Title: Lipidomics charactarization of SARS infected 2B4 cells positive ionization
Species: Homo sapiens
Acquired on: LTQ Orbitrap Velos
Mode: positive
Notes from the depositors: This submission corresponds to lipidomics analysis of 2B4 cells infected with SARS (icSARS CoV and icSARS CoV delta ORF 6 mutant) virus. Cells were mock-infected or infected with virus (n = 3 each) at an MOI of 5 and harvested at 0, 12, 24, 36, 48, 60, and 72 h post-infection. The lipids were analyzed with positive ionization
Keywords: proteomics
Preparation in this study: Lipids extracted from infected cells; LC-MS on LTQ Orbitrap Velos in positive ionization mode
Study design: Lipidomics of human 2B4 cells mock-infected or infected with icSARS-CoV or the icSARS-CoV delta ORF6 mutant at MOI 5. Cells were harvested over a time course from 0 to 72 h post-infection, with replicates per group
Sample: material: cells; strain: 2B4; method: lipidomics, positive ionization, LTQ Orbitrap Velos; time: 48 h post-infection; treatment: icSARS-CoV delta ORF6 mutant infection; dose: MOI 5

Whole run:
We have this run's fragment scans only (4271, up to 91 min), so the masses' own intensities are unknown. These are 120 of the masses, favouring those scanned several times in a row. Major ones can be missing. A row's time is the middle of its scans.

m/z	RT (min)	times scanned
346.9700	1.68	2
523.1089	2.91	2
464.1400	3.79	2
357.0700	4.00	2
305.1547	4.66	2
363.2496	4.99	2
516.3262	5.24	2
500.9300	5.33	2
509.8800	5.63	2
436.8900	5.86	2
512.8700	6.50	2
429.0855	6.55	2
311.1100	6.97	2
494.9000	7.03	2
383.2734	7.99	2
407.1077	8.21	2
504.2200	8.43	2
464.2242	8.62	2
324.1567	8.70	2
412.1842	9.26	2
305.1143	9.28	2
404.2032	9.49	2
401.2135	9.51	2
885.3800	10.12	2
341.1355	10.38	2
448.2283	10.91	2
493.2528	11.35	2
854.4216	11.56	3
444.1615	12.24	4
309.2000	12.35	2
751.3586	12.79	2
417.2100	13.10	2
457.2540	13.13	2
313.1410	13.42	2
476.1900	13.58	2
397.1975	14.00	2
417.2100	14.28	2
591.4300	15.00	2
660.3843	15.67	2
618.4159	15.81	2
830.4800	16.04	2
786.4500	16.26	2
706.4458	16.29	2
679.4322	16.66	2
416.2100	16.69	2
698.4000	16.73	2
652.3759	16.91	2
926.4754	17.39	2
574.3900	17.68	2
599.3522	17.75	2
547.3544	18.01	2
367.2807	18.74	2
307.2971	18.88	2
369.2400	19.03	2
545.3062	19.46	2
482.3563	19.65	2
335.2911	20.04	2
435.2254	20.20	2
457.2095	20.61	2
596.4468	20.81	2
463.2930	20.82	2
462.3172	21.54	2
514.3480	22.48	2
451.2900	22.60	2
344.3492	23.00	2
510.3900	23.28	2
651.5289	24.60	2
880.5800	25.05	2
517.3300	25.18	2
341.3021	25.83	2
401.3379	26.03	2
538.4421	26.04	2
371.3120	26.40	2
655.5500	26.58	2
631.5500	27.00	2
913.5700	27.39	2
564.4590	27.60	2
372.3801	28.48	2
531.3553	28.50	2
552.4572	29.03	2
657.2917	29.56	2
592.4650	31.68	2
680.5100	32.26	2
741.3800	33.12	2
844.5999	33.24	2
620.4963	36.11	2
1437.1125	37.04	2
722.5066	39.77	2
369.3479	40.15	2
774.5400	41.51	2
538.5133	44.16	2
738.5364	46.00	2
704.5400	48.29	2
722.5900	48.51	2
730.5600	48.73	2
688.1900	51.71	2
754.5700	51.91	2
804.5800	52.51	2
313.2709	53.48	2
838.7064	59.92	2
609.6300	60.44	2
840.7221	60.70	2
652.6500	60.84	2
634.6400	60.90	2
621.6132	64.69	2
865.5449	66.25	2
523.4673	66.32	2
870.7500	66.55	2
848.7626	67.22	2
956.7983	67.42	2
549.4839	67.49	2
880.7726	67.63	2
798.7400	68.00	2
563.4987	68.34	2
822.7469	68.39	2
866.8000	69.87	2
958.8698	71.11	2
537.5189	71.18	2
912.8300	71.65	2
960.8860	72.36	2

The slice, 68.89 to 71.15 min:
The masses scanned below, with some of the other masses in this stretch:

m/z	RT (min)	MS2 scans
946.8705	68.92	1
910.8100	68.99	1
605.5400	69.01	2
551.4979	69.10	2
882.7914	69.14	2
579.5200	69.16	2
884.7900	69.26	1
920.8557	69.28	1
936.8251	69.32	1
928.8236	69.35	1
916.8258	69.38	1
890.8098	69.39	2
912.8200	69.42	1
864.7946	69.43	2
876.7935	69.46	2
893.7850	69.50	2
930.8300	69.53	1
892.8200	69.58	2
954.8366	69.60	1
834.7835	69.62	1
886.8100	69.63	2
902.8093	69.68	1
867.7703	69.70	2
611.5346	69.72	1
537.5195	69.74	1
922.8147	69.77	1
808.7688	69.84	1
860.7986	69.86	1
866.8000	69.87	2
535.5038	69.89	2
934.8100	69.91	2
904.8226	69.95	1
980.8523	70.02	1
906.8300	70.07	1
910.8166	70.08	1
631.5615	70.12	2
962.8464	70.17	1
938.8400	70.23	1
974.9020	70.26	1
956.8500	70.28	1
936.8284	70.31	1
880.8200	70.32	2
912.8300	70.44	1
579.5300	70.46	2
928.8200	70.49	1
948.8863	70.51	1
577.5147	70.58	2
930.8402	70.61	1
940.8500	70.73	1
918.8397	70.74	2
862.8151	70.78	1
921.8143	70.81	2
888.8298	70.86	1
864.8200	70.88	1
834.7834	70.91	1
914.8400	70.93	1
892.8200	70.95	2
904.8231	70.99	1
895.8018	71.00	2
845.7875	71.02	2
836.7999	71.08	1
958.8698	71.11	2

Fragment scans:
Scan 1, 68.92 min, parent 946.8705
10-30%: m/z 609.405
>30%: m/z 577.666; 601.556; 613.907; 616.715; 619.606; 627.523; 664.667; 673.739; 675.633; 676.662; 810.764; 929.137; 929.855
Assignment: Tentative composition C60H116NO6+.

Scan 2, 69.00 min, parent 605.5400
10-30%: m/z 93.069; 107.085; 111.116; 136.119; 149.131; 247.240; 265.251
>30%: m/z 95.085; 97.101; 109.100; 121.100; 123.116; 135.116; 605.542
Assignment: By mass alone: 149.131 C11H17+, 135.116 C10H15+, 123.116 C9H15+, 121.100 C9H13+, 111.116 C8H15+, 109.100 C8H13+, 107.085 C8H11+, 97.101 C7H13+, 95.085 C7H11+, 93.069 C7H9+. Candidate ion formulas, none certain: C34H73N2O6+, score 0.30.

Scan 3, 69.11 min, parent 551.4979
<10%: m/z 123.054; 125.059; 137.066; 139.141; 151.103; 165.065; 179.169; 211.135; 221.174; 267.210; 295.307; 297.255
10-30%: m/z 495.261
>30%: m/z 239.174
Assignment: The ion is C35H67O4+. A better scan would help confirm this.

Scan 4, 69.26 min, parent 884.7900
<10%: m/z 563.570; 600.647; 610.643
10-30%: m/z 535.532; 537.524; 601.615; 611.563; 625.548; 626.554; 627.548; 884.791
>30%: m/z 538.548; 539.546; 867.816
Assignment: Tentative composition C57H104NO5+. The selected precursor is its M+2 isotope peak.

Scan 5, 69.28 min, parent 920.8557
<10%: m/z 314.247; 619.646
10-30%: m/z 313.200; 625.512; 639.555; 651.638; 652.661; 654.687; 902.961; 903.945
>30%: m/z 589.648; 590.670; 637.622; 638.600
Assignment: The ion is C58H114NO6+.

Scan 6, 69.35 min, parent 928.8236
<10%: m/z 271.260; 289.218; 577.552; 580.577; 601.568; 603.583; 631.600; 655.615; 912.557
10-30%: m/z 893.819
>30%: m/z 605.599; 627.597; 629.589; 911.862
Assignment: Tentative composition C59H110NO6+.

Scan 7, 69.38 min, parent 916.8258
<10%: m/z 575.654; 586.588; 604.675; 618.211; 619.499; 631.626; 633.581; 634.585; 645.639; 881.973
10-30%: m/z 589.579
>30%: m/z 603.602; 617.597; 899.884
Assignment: The ion is C58H110NO6+.

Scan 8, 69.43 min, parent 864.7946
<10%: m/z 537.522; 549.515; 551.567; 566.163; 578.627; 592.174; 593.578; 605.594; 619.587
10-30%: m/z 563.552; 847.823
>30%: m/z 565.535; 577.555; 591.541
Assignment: Tentative composition C54H106NO6+. A better scan would help confirm this.

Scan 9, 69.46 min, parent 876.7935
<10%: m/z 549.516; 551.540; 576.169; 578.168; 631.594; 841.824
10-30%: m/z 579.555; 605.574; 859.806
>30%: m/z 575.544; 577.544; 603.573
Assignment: The ion is C55H106NO6+. A better scan would help confirm this.

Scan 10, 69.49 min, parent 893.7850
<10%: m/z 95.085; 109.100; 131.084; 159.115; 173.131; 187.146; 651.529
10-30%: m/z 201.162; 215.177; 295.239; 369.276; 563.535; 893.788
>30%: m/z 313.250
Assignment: By mass alone: 173.131 C13H17+, 159.115 C12H15+, 131.084 C10H11+, 109.100 C8H13+, 95.085 C7H11+.

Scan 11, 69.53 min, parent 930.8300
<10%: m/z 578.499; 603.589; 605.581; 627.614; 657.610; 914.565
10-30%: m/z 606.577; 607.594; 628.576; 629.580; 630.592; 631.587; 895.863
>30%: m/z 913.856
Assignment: The ion is C59H110NO6+. The selected precursor is its M+2 isotope peak.

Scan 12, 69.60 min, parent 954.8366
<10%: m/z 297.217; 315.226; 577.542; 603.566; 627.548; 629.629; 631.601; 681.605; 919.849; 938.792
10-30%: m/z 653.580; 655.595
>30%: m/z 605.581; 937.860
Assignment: Tentative composition C61H112NO6+. A better scan would help confirm this. Some main peaks are unassigned, so the spectrum may be mixed.

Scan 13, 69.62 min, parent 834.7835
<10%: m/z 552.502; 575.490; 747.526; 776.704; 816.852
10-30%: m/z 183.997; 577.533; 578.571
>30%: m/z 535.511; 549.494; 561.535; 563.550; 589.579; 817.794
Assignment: Tentative composition C53H104NO5+. A better scan would help confirm this.

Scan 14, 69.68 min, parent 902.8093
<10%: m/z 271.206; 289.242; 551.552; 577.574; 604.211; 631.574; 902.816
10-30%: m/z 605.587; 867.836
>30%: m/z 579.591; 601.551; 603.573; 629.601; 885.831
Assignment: Tentative composition C57H108NO6+.

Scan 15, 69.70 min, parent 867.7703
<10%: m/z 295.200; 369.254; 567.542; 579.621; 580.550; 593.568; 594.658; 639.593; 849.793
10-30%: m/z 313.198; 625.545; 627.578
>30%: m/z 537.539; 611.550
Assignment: Tentative composition C57H103O5+. A better scan would help confirm this.

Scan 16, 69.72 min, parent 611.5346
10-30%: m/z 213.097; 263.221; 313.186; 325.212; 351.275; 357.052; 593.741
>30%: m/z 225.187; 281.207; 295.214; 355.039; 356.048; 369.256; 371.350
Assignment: Unassigned.

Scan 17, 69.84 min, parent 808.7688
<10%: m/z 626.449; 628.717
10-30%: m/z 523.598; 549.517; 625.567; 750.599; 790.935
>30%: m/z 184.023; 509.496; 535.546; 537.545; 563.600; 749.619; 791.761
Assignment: Tentative composition C51H102NO5+.

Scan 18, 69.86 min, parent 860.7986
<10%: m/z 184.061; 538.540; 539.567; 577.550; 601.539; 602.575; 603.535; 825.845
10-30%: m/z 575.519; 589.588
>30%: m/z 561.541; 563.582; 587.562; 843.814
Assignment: Tentative composition C55H106NO5+. A better scan would help confirm this.

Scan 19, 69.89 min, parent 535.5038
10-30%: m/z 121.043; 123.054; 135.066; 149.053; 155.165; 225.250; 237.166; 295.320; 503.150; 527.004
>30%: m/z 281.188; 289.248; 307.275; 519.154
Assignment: By mass alone: 123.054 C6H7N2O+.

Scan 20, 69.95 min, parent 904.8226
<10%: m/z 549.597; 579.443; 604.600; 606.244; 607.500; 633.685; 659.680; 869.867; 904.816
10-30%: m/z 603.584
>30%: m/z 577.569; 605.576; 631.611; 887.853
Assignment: Tentative composition C57H110NO6+. A better scan would help confirm this.

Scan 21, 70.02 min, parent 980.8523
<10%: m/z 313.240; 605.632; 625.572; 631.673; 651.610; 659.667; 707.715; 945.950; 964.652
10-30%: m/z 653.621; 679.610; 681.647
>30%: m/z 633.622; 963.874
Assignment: Tentative composition C63H114NO6+. A better scan would help confirm this. Some main peaks are unassigned, so the spectrum may be mixed.

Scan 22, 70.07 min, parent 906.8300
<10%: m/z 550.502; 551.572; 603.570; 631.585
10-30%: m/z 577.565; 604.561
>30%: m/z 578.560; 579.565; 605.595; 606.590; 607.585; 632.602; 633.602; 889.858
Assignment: Tentative composition C57H110NO6+. The selected precursor is its M+2 isotope peak. Confidence 0.73.

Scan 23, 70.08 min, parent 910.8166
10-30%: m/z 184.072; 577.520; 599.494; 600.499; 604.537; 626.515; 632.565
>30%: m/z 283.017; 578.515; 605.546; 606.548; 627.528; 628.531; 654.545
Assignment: Tentative composition C59H108NO5+. A better scan would help confirm this.

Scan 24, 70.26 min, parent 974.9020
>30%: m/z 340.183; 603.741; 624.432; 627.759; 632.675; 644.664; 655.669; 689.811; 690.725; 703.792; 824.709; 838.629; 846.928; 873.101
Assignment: Tentative composition C62H120NO6+.

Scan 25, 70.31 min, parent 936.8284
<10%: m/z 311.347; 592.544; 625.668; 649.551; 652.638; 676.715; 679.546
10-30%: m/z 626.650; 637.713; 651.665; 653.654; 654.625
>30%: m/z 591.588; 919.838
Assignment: Tentative composition C61H110NO5+. A better scan would help confirm this. Confidence 0.72.
Peaks: 654.625 C45H82O2+• | 653.654 C46H85O+ | 649.551 C44H73O3+

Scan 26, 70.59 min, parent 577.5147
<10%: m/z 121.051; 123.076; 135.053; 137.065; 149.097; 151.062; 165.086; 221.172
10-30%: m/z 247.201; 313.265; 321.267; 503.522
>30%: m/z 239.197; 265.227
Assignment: Tentative composition C37H69O4+.

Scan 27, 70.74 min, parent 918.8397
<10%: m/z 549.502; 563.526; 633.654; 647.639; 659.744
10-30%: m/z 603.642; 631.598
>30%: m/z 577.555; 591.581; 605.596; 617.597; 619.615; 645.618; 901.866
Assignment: Tentative composition C58H112NO6+. A better scan would help confirm this.

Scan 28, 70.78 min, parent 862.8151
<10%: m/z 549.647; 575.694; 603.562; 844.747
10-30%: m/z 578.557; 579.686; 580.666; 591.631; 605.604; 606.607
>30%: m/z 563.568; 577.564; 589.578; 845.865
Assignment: Tentative composition C55H108NO5+. A better scan would help confirm this.

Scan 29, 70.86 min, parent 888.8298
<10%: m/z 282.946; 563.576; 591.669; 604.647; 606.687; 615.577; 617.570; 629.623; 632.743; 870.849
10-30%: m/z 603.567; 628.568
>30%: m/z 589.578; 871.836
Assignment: Tentative composition C57H110NO5+. A better scan would help confirm this.

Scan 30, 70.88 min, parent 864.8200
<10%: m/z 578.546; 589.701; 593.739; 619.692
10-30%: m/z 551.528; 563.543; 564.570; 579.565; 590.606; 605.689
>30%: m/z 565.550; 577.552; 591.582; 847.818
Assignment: Tentative composition C55H108NO5+. The selected precursor is its M+2 isotope peak.

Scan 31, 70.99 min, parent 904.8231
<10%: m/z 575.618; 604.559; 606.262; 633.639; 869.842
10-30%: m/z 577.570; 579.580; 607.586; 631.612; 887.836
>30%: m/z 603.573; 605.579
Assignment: The ion is C57H110NO6+. A better scan would help confirm this.

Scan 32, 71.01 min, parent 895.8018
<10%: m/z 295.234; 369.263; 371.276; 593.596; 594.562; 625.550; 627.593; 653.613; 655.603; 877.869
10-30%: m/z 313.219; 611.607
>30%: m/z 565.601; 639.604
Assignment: The ion is C59H107O5+. A better scan would help confirm this. Some main peaks are unassigned, so the spectrum may be mixed.

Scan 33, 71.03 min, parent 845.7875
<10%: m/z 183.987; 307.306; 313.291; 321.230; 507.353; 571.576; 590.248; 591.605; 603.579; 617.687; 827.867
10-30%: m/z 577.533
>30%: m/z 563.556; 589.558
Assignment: Tentative composition C55H105O5+.

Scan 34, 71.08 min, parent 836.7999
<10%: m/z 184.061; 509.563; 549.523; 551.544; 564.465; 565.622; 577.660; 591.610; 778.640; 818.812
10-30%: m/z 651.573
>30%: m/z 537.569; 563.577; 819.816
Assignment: Tentative composition C53H106NO5+. A better scan would help confirm this.

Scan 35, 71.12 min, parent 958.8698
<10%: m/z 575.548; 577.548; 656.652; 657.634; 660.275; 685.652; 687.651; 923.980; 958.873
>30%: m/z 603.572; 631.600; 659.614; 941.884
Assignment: Tentative composition C61H116NO6+. A better scan would help confirm this.

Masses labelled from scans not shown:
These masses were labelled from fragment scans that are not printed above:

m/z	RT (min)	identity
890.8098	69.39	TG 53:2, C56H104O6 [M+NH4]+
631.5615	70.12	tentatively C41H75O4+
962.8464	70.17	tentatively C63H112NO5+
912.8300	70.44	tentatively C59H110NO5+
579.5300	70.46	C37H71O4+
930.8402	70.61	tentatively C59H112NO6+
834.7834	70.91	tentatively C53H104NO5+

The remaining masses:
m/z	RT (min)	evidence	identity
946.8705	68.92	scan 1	tentatively C60H116NO6+
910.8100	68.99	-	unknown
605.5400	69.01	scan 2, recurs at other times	unknown (perhaps background, or a peak's tail)
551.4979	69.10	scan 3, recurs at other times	probably C35H67O4+ (perhaps background, or a peak's tail)
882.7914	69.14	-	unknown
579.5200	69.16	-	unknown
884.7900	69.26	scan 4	perhaps an isotope peak of C57H104NO5+
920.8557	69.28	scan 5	probably C58H114NO6+
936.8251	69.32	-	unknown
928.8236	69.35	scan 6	tentatively C59H110NO6+
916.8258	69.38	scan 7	probably C58H110NO6+
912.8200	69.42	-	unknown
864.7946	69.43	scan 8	tentatively C54H106NO6+
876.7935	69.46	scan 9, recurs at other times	probably C55H106NO6+ (perhaps background, or a peak's tail)
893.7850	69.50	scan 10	unknown
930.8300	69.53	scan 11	perhaps an isotope peak of C59H110NO6+
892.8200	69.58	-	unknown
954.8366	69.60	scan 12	tentatively C61H112NO6+ (the spectrum may be mixed)
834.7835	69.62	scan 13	tentatively C53H104NO5+
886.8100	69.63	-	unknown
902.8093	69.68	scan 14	tentatively C57H108NO6+
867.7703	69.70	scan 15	tentatively C57H103O5+
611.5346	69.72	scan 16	unknown
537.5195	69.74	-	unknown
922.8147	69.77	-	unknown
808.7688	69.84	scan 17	tentatively C51H102NO5+
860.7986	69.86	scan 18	tentatively C55H106NO5+
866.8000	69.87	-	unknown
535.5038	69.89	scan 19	unknown
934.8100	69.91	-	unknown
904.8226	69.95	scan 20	tentatively C57H110NO6+
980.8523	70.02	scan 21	tentatively C63H114NO6+ (the spectrum may be mixed)
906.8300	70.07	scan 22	perhaps an isotope peak of C57H110NO6+
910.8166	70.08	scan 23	tentatively C59H108NO5+
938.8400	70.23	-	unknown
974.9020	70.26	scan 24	tentatively C62H120NO6+
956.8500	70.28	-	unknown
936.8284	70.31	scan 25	tentatively C61H110NO5+
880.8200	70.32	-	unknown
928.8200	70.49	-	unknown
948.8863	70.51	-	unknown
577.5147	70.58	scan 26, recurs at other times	tentatively C37H69O4+ (perhaps background, or a peak's tail)
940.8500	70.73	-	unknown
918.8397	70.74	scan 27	tentatively C58H112NO6+
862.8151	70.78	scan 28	tentatively C55H108NO5+
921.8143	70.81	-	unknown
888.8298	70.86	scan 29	tentatively C57H110NO5+
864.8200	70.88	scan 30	perhaps an isotope peak of C55H108NO5+
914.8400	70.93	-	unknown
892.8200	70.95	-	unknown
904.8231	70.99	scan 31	probably C57H110NO6+
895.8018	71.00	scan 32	probably C59H107O5+ (the spectrum may be mixed)
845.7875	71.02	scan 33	tentatively C55H105O5+
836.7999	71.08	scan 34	tentatively C53H106NO5+
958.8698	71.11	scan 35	tentatively C61H116NO6+